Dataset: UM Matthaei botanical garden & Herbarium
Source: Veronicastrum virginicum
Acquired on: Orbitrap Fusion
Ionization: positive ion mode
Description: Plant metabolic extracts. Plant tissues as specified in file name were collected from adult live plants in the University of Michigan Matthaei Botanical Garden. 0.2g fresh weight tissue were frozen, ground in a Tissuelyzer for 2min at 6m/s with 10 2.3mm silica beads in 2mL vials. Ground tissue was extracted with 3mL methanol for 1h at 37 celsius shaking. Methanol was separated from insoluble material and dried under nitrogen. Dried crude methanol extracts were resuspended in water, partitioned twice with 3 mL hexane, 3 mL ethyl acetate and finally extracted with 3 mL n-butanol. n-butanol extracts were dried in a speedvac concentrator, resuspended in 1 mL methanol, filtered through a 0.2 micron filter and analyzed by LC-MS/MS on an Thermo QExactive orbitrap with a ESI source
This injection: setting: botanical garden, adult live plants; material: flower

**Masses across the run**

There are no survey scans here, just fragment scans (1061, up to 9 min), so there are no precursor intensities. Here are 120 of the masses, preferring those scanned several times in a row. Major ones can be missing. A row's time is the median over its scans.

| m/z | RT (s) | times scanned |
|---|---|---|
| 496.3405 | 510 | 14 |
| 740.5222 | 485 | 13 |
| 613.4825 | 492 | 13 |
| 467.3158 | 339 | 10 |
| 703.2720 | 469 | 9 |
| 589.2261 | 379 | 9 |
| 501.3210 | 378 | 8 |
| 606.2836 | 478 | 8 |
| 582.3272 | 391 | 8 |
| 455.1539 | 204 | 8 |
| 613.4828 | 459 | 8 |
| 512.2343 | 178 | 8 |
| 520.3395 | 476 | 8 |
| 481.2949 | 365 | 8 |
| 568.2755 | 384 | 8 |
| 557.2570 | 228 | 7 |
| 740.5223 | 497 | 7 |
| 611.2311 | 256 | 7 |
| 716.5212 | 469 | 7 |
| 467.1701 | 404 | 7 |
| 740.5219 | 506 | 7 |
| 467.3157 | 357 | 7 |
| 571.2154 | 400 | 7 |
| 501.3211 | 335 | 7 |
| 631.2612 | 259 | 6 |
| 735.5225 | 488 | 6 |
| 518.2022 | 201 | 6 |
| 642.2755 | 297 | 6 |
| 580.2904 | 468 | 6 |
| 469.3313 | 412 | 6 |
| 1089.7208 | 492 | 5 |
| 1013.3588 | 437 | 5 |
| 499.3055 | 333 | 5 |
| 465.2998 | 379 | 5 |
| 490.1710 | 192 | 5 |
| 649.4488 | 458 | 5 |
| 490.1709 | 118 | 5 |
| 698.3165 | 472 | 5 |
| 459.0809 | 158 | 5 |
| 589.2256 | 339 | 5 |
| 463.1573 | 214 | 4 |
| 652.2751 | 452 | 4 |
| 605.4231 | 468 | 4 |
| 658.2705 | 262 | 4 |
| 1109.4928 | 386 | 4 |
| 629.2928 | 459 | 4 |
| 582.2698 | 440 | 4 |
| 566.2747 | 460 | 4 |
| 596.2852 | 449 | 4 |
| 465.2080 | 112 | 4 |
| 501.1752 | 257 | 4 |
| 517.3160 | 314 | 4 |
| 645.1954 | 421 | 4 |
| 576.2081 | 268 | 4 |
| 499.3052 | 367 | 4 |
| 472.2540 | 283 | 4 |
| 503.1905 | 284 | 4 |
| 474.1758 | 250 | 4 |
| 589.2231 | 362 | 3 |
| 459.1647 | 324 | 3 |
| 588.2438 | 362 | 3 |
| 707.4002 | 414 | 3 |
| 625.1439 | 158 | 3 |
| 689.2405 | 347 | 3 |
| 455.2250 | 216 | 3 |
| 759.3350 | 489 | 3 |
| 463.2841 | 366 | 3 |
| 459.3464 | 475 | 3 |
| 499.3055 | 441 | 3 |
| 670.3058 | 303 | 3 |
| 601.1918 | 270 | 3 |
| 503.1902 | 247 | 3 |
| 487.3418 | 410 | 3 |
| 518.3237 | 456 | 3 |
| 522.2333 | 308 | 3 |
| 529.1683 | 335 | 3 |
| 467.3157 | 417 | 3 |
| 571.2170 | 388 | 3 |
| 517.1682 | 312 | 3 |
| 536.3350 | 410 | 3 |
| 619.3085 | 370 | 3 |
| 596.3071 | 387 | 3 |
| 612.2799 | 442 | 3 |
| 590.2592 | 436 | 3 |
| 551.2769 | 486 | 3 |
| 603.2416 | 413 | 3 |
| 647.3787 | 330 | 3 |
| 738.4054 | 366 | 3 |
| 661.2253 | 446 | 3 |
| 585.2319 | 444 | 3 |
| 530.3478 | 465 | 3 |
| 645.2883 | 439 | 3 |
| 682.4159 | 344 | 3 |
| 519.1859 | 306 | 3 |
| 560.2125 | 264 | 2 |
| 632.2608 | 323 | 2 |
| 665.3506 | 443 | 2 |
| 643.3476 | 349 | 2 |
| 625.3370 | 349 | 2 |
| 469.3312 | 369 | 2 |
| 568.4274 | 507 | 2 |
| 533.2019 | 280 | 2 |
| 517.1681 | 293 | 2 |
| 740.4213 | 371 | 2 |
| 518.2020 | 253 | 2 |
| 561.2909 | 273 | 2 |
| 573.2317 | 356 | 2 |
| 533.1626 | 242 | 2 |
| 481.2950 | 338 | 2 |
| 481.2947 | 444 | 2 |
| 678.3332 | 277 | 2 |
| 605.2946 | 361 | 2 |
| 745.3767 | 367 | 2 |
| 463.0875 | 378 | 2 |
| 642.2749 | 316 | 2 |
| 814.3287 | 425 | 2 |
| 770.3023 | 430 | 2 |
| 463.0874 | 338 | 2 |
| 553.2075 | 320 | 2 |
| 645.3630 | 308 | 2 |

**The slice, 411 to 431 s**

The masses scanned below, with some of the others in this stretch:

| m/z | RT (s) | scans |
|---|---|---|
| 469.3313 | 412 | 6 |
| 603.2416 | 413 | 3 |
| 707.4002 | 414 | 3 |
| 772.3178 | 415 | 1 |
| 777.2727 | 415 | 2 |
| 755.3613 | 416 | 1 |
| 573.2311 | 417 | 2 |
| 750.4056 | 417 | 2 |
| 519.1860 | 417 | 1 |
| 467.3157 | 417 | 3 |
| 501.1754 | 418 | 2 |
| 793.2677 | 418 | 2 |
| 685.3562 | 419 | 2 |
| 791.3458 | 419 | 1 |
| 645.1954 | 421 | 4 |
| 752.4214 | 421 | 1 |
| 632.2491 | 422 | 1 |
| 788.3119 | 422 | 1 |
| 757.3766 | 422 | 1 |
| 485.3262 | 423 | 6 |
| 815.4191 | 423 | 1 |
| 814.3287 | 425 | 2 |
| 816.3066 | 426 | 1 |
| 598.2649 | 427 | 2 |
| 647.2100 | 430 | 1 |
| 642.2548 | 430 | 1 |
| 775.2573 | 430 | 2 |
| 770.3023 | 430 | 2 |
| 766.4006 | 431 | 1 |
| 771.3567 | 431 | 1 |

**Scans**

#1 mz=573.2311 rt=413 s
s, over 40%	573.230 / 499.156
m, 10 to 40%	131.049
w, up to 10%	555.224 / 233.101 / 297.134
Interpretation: Tentatively Cc1c(-c2c(F)cc(C(N)=O)c3[nH]c4c(c23)CCC(C(C)(C)O)C4)cccc1-n1c(=O)c2cccc(F)c2n(C)c1=O (C32H30F2N4O4, [M+H]+).
Structure candidates for C32H30F2N4O4 [M+H]+, most likely first: Cc1c(-c2c(F)cc(C(N)=O)c3[nH]c4c(c23)CCC(C(C)(C)O)C4)cccc1-n1c(=O)c2cccc(F)c2n(C)c1=O, p=0.68; something else, p=0.32
Peak assignments: 297.134 C16H17N4O2+; 499.156 C28H21F2N4O3+ loss of C4H10O; 555.224 C32H29F2N4O3+ loss of H2O; 573.230 precursor

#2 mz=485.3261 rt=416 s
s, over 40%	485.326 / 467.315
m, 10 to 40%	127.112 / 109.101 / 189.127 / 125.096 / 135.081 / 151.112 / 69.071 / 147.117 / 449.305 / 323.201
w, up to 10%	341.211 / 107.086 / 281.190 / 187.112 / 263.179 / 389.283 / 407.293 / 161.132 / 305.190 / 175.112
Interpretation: Ion formula C30H45O5+; adduct and structure open.
Peak assignments: 69.071 C5H9+; 107.086 C8H11+; 109.101 C8H13+; 125.096 C8H13O+; 127.112 C8H15O+; 135.081 C9H11O+; 147.117 C11H15+; 151.112 C10H15O+; 161.132 C12H17+; 175.112 C12H15O+; 187.112 C13H15O+; 189.127 C13H17O+; 263.179 C20H23+; 281.190 C20H25O+; 323.201 C22H27O2+; 341.211 C22H29O3+; 389.283 C28H37O+; 407.293 C28H39O2+ loss of C2H6O3; 449.305 C30H41O3+ loss of 2 H2O; 467.315 C30H43O4+ loss of H2O; 485.326 precursor

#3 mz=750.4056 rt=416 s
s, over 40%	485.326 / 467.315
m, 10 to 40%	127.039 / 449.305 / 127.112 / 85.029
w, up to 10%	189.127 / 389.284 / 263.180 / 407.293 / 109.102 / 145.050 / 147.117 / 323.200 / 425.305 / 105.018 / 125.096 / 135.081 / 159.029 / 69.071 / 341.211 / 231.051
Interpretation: Likely formula C39H56O13 ([M+NH4]+, ion C39H60NO13+).
Peak assignments: 69.071 C5H9+; 85.029 C4H5O2+; 105.018 C3H5O4+; 109.102 C8H13+; 125.096 C8H13O+; 127.039 C6H7O3+; 127.112 C8H15O+; 135.081 C9H11O+; 145.050 C6H9O4+; 147.117 C11H15+; 159.029 C6H7O5+; 189.127 C13H17O+; 231.051 C9H11O7+; 263.180 C20H23+; 323.200 C22H27O2+; 341.211 C22H29O3+; 389.284 C28H37O+; 407.293 C28H39O2+; 425.305 C28H41O3+; 449.305 C30H41O3+; 467.315 C30H43O4+; 485.326 C30H45O5+

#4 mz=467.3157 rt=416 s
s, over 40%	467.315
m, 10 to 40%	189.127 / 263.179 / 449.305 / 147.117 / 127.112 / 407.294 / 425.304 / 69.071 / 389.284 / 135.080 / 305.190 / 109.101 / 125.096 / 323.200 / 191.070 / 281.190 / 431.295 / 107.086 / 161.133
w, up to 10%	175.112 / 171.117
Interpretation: Ion formula C30H43O4+; adduct and structure open.
Peak assignments: 69.071 C5H9+; 107.086 C8H11+; 109.101 C8H13+; 125.096 C8H13O+; 127.112 C8H15O+; 135.080 C9H11O+; 147.117 C11H15+; 161.133 C12H17+; 171.117 C13H15+; 175.112 C12H15O+; 189.127 C13H17O+; 191.070 C11H11O3+; 263.179 C20H23+; 281.190 C20H25O+; 305.190 C22H25O+; 323.200 C22H27O2+; 389.284 C28H37O+ loss of C2H6O3; 407.294 C28H39O2+ loss of C2H4O2; 425.304 C28H41O3+ loss of C2H2O; 431.295 C30H39O2+ loss of 2 H2O; 449.305 C30H41O3+ loss of H2O; 467.315 precursor

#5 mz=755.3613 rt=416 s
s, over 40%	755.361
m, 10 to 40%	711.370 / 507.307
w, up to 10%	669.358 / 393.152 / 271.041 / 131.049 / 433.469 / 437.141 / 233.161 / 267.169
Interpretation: Comes out with scan 3, and together they fit one molecule, C39H56O13, as [M+NH4]+ there and [M+Na]+ here. The ion is then C39H56NaO13+.
Structure candidates for C39H56O13 [M+Na]+, most likely first: CC(C)=CC1CC(C)(O)C2C(CC3(C)C4CC=C5C(CC(OC6OC(COC(=O)CC(=O)O)C(O)C(O)C6O)C(=O)C5(C)C)C4(C)C(=O)CC23C)O1 (in silico), p=0.12; something else, p=0.88
Peak assignments: 393.152 C18H26NaO8+; 437.141 C19H26NaO10+; 507.307 C30H44NaO5+; 711.370 C38H56NaO11+ loss of CO2; 755.361 precursor

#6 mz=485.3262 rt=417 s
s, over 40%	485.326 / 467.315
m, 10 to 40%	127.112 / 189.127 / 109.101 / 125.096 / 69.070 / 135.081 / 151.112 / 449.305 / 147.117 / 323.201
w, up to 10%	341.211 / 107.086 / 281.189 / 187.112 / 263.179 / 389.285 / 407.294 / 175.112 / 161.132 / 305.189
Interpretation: Ion formula C30H45O5+; adduct and structure open. Likely class: Steroids and steroid derivatives.
Peak assignments: 69.070 C5H9+; 107.086 C8H11+; 109.101 C8H13+; 125.096 C8H13O+; 127.112 C8H15O+; 135.081 C9H11O+; 147.117 C11H15+; 151.112 C10H15O+; 161.132 C12H17+; 175.112 C12H15O+; 187.112 C13H15O+; 189.127 C13H17O+; 263.179 C20H23+; 281.189 C20H25O+; 323.201 C22H27O2+; 341.211 C22H29O3+; 389.285 C28H37O+; 407.294 C28H39O2+ loss of C2H6O3; 449.305 C30H41O3+ loss of 2 H2O; 467.315 C30H43O4+ loss of H2O; 485.326 precursor

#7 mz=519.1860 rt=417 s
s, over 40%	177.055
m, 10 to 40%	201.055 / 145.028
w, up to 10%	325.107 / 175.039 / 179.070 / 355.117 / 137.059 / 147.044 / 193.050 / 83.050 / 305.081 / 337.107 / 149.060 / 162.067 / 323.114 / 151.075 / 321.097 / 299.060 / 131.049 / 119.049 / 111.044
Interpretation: Ion formula C26H31O11+; adduct and structure open.
Peak assignments: 145.028 C9H5O2+; 175.039 C10H7O3+; 177.055 C10H9O3+; 179.070 C10H11O3+; 201.055 C12H9O3+; 325.107 C19H17O5+; 355.117 C20H19O6+

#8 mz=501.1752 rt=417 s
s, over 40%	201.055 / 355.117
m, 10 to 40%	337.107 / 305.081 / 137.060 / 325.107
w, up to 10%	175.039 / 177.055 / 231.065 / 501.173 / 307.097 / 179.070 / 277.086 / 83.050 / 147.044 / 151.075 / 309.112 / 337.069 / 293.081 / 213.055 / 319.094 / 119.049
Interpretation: Ion formula C26H29O10+; adduct and structure open.
Peak assignments: 137.060 C8H9O2+; 175.039 C10H7O3+; 177.055 C10H9O3+; 179.070 C10H11O3+; 201.055 C12H9O3+; 231.065 C13H11O4+; 305.081 C19H13O4+; 307.097 C19H15O4+; 325.107 C19H17O5+; 337.107 C20H17O5+; 355.117 C20H19O6+; 501.173 precursor

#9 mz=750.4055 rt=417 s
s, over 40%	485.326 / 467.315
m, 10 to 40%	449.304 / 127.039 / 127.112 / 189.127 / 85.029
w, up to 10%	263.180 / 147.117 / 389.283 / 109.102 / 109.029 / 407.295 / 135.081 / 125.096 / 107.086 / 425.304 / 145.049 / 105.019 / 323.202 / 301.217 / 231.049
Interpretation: Likely formula C39H56O13 ([M+NH4]+, ion C39H60NO13+).
Peak assignments: 85.029 C4H5O2+; 105.019 C3H5O4+; 107.086 C8H11+; 109.029 C6H5O2+; 109.102 C8H13+; 125.096 C8H13O+; 127.039 C6H7O3+; 127.112 C8H15O+; 135.081 C9H11O+; 145.049 C6H9O4+; 147.117 C11H15+; 189.127 C13H17O+; 263.180 C20H23+; 301.217 C20H29O2+; 323.202 C22H27O2+; 389.283 C28H37O+; 407.295 C28H39O2+; 425.304 C28H41O3+; 449.304 C30H41O3+; 467.315 C30H43O4+; 485.326 C30H45O5+

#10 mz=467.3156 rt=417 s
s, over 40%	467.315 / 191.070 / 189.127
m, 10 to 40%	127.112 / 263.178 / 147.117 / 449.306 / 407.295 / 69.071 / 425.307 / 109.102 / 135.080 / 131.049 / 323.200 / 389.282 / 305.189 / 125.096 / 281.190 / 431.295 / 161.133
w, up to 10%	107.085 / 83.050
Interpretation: Ion formula C30H43O4+; adduct and structure open.
Peak assignments: 69.071 C5H9+; 83.050 C5H7O+; 107.085 C8H11+; 109.102 C8H13+; 125.096 C8H13O+; 127.112 C8H15O+; 135.080 C9H11O+; 147.117 C11H15+; 161.133 C12H17+; 189.127 C13H17O+; 191.070 C11H11O3+; 281.190 C20H25O+; 305.189 C22H25O+; 323.200 C22H27O2+; 407.295 C28H39O2+ loss of C2H4O2; 425.307 C28H41O3+ loss of C2H2O; 431.295 C30H39O2+ loss of 2 H2O; 449.306 C30H41O3+ loss of H2O; 467.315 precursor

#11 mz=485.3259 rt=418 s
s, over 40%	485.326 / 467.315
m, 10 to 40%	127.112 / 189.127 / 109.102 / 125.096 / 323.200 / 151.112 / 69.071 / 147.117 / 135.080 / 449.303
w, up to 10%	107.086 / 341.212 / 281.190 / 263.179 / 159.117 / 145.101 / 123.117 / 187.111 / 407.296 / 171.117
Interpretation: Ion formula C30H45O5+; adduct and structure open. Likely class: Steroids and steroid derivatives.
Peak assignments: 69.071 C5H9+; 107.086 C8H11+; 109.102 C8H13+; 123.117 C9H15+; 125.096 C8H13O+; 127.112 C8H15O+; 135.080 C9H11O+; 145.101 C11H13+; 147.117 C11H15+; 151.112 C10H15O+; 159.117 C12H15+; 171.117 C13H15+; 187.111 C13H15O+; 189.127 C13H17O+; 263.179 C20H23+; 281.190 C20H25O+; 323.200 C22H27O2+; 341.212 C22H29O3+; 407.296 C28H39O2+ loss of C2H6O3; 467.315 C30H43O4+ loss of H2O; 485.326 precursor

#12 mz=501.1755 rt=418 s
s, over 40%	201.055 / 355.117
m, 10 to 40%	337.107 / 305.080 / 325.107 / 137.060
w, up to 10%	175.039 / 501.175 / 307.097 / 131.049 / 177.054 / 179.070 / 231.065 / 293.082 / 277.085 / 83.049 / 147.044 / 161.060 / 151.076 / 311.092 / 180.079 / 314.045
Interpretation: Ion formula C26H29O10+; adduct and structure open.
Peak assignments: 137.060 C8H9O2+; 175.039 C10H7O3+; 177.054 C10H9O3+; 179.070 C10H11O3+; 201.055 C12H9O3+; 231.065 C13H11O4+; 277.085 C18H13O3+; 293.082 C18H13O4+; 305.080 C19H13O4+; 307.097 C19H15O4+; 325.107 C19H17O5+; 337.107 C20H17O5+; 355.117 C20H19O6+; 501.175 precursor

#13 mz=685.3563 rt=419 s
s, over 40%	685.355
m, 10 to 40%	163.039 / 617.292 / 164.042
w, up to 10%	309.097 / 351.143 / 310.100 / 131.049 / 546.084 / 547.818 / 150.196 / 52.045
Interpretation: Likely formula C36H54O11 ([M+Na]+, ion C36H54NaO11+). Likely class: Steroids and steroid derivatives.
Peak assignments: 163.039 C9H7O3+; 309.097 C15H17O7+; 310.100 C22H14O2+•; 617.292 C31H46NaO11+ loss of C5H8; 685.355 precursor

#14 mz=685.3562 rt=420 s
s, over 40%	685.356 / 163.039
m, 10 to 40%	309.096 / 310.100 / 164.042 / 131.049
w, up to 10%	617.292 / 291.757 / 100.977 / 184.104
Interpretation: Likely formula C36H54O11 ([M+Na]+, ion C36H54NaO11+).
Peak assignments: 163.039 C9H7O3+; 310.100 C22H14O2+•; 617.292 C31H46NaO11+ loss of C5H8; 685.356 precursor

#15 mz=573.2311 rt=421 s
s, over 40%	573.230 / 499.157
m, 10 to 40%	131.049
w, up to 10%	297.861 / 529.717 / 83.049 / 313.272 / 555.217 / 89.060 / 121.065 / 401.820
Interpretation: Best ion formula, uncertain: C28H38NaO11+.
Peak assignments: 83.049 C5H7O+; 89.060 C4H9O2+; 121.065 C8H9O+; 499.157 C24H28NaO10+ loss of C4H10O; 573.230 precursor

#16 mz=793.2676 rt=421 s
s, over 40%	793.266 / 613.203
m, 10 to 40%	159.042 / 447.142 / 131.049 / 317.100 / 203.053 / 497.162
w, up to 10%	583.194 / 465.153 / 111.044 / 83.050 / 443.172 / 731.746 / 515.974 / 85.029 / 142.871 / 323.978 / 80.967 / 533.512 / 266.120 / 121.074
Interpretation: Precursor loses C6H12O6 to 613.203. Fragments with one fitting formula: 85.029 C4H5O2+, 83.050 C5H7O+.

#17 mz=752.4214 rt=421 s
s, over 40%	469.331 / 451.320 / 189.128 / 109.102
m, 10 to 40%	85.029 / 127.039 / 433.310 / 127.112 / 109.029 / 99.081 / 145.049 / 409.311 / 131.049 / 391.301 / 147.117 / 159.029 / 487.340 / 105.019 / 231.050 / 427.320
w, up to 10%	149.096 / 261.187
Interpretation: Likely formula C39H58O13 ([M+NH4]+, ion C39H62NO13+).
Peak assignments: 85.029 C4H5O2+; 99.081 C6H11O+; 105.019 C3H5O4+; 109.029 C6H5O2+; 109.102 C8H13+; 127.039 C6H7O3+; 127.112 C8H15O+; 145.049 C6H9O4+; 147.117 C11H15+; 149.096 C10H13O+; 159.029 C6H7O5+; 189.128 C13H17O+; 231.050 C9H11O7+; 261.187 C17H25O2+; 391.301 C28H39O+; 409.311 C28H41O2+; 427.320 C28H43O3+; 433.310 C30H41O2+; 451.320 C30H43O3+; 469.331 C30H45O4+; 487.340 C30H47O5+

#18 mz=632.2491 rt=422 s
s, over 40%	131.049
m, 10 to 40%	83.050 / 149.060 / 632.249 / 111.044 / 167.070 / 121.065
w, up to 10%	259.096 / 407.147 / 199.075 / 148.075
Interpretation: Formula candidates: C35H38NO10+ 0.48. Fragments with one fitting formula: 111.044 C6H7O2+, 83.050 C5H7O+.

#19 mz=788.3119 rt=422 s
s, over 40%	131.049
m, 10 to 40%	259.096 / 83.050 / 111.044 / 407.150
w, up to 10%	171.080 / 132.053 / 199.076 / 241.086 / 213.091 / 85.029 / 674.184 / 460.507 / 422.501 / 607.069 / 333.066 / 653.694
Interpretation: Best ion formula, uncertain: C39H50NO16+.
Peak assignments: 83.050 C5H7O+; 111.044 C6H7O2+; 171.080 C12H11O+; 199.076 C13H11O2+; 259.096 C15H15O4+; 407.150 C24H23O6+

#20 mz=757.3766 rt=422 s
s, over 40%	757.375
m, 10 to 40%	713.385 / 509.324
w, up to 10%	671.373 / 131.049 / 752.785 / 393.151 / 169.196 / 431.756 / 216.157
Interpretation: Elutes with scan 17, and together they fit one molecule, C39H58O13, as [M+NH4]+ there and [M+Na]+ here. So this ion is probably C39H58NaO13+.

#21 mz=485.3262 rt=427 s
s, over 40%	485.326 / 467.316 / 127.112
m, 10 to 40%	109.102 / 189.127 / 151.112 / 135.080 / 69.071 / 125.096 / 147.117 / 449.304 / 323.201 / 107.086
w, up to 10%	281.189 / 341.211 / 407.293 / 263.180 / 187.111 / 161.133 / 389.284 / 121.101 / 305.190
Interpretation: Ion formula C30H45O5+; adduct and structure open.
Peak assignments: 69.071 C5H9+; 107.086 C8H11+; 109.102 C8H13+; 121.101 C9H13+; 125.096 C8H13O+; 127.112 C8H15O+; 135.080 C9H11O+; 147.117 C11H15+; 151.112 C10H15O+; 161.133 C12H17+; 187.111 C13H15O+; 189.127 C13H17O+; 263.180 C20H23+; 323.201 C22H27O2+; 341.211 C22H29O3+; 389.284 C28H37O+; 449.304 C30H41O3+ loss of 2 H2O; 467.316 C30H43O4+ loss of H2O; 485.326 precursor

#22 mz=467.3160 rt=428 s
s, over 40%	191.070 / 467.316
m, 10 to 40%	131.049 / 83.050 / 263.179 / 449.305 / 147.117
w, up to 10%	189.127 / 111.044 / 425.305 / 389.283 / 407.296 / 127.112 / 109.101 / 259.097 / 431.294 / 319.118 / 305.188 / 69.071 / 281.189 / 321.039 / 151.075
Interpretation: Ion formula C30H43O4+; adduct and structure open.
Peak assignments: 69.071 C5H9+; 83.050 C5H7O+; 109.101 C8H13+; 111.044 C6H7O2+; 127.112 C8H15O+; 147.117 C11H15+; 189.127 C13H17O+; 191.070 C11H11O3+; 259.097 C15H15O4+; 263.179 C20H23+; 281.189 C20H25O+; 389.283 C28H37O+ loss of C2H6O3; 407.296 C28H39O2+ loss of C2H4O2; 425.305 C28H41O3+ loss of C2H2O; 431.294 C30H39O2+ loss of 2 H2O; 449.305 C30H41O3+ loss of H2O; 467.316 precursor

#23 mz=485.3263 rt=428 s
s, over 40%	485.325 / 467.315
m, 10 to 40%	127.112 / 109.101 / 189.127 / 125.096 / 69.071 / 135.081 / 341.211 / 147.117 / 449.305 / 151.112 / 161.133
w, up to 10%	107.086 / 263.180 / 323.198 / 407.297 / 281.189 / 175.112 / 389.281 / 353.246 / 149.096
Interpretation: Ion formula C30H45O5+; adduct and structure open.
Peak assignments: 69.071 C5H9+; 107.086 C8H11+; 109.101 C8H13+; 125.096 C8H13O+; 127.112 C8H15O+; 135.081 C9H11O+; 147.117 C11H15+; 149.096 C10H13O+; 151.112 C10H15O+; 161.133 C12H17+; 175.112 C12H15O+; 189.127 C13H17O+; 263.180 C20H23+; 281.189 C20H25O+; 341.211 C22H29O3+; 407.297 C28H39O2+ loss of C2H6O3; 449.305 C30H41O3+ loss of 2 H2O; 467.315 C30H43O4+ loss of H2O; 485.325 precursor

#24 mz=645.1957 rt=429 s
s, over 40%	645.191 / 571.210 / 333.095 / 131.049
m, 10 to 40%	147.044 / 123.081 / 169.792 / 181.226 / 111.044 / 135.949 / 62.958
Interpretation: Fragments with one fitting formula: 123.081 C8H11O+, 111.044 C6H7O2+.

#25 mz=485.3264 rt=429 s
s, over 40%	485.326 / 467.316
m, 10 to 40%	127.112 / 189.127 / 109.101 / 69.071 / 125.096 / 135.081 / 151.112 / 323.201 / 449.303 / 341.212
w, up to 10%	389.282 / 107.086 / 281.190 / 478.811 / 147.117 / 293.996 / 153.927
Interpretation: Ion formula C30H45O5+; adduct and structure open. Likely class: Steroids and steroid derivatives.
Peak assignments: 69.071 C5H9+; 107.086 C8H11+; 109.101 C8H13+; 125.096 C8H13O+; 127.112 C8H15O+; 135.081 C9H11O+; 147.117 C11H15+; 151.112 C10H15O+; 189.127 C13H17O+; 281.190 C20H25O+; 323.201 C22H27O2+; 341.212 C22H29O3+; 467.316 C30H43O4+ loss of H2O; 485.326 precursor

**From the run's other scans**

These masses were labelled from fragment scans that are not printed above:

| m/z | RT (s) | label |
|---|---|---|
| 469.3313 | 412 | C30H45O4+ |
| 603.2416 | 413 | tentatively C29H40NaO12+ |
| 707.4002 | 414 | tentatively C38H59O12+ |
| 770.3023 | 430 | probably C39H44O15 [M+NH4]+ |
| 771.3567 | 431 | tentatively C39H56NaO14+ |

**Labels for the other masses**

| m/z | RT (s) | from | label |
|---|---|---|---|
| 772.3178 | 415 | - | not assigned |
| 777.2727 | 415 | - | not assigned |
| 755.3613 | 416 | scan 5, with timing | probably [M+Na]+ of the molecule that gives 750.4056 (C39H56O13) |
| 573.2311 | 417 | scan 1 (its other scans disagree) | tentatively Cc1c(-c2c(F)cc(C(N)=O)c3[nH]c4c(c23)CCC(C(C)(C)O)C4)cccc1-n1c(=O)c2cccc(F)c2n(C)c1=O, C32H30F2N4O4 [M+H]+ |
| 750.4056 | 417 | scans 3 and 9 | probably C39H56O13 [M+NH4]+ |
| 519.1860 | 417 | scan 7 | C26H31O11+ |
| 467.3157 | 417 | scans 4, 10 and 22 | C30H43O4+ |
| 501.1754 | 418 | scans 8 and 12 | C26H29O10+ |
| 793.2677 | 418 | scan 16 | not assigned |
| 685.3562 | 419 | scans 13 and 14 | probably C36H54O11 [M+Na]+ |
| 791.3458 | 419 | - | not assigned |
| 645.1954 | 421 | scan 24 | not assigned |
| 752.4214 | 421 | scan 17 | probably C39H58O13 [M+NH4]+ |
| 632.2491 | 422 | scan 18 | not assigned |
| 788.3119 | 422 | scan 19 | tentatively C39H50NO16+ |
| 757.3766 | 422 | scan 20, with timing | probably [M+Na]+ of the molecule that gives 752.4214 (C39H58O13) |
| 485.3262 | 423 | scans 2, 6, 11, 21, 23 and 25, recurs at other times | C30H45O5+ (perhaps background, or a peak's tail) |
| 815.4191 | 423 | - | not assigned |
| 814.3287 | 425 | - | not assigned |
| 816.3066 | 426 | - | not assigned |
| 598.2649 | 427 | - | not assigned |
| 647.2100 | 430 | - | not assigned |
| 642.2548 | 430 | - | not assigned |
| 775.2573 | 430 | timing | probably [M+Na]+ of the molecule that gives 770.3023 (C39H44O15) |
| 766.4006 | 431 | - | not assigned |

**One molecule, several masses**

- At 417 s, 2 masses probably come from one molecule, C39H56O13: 750.4056 [M+NH4]+ and 755.3613 [M+Na]+.
- At 421 s, 2 masses probably come from one molecule, C39H58O13: 752.4214 [M+NH4]+ and 757.3766 [M+Na]+.
- At 430 s, 2 masses probably come from one molecule, C39H44O15: 770.3023 [M+NH4]+ and 775.2573 [M+Na]+.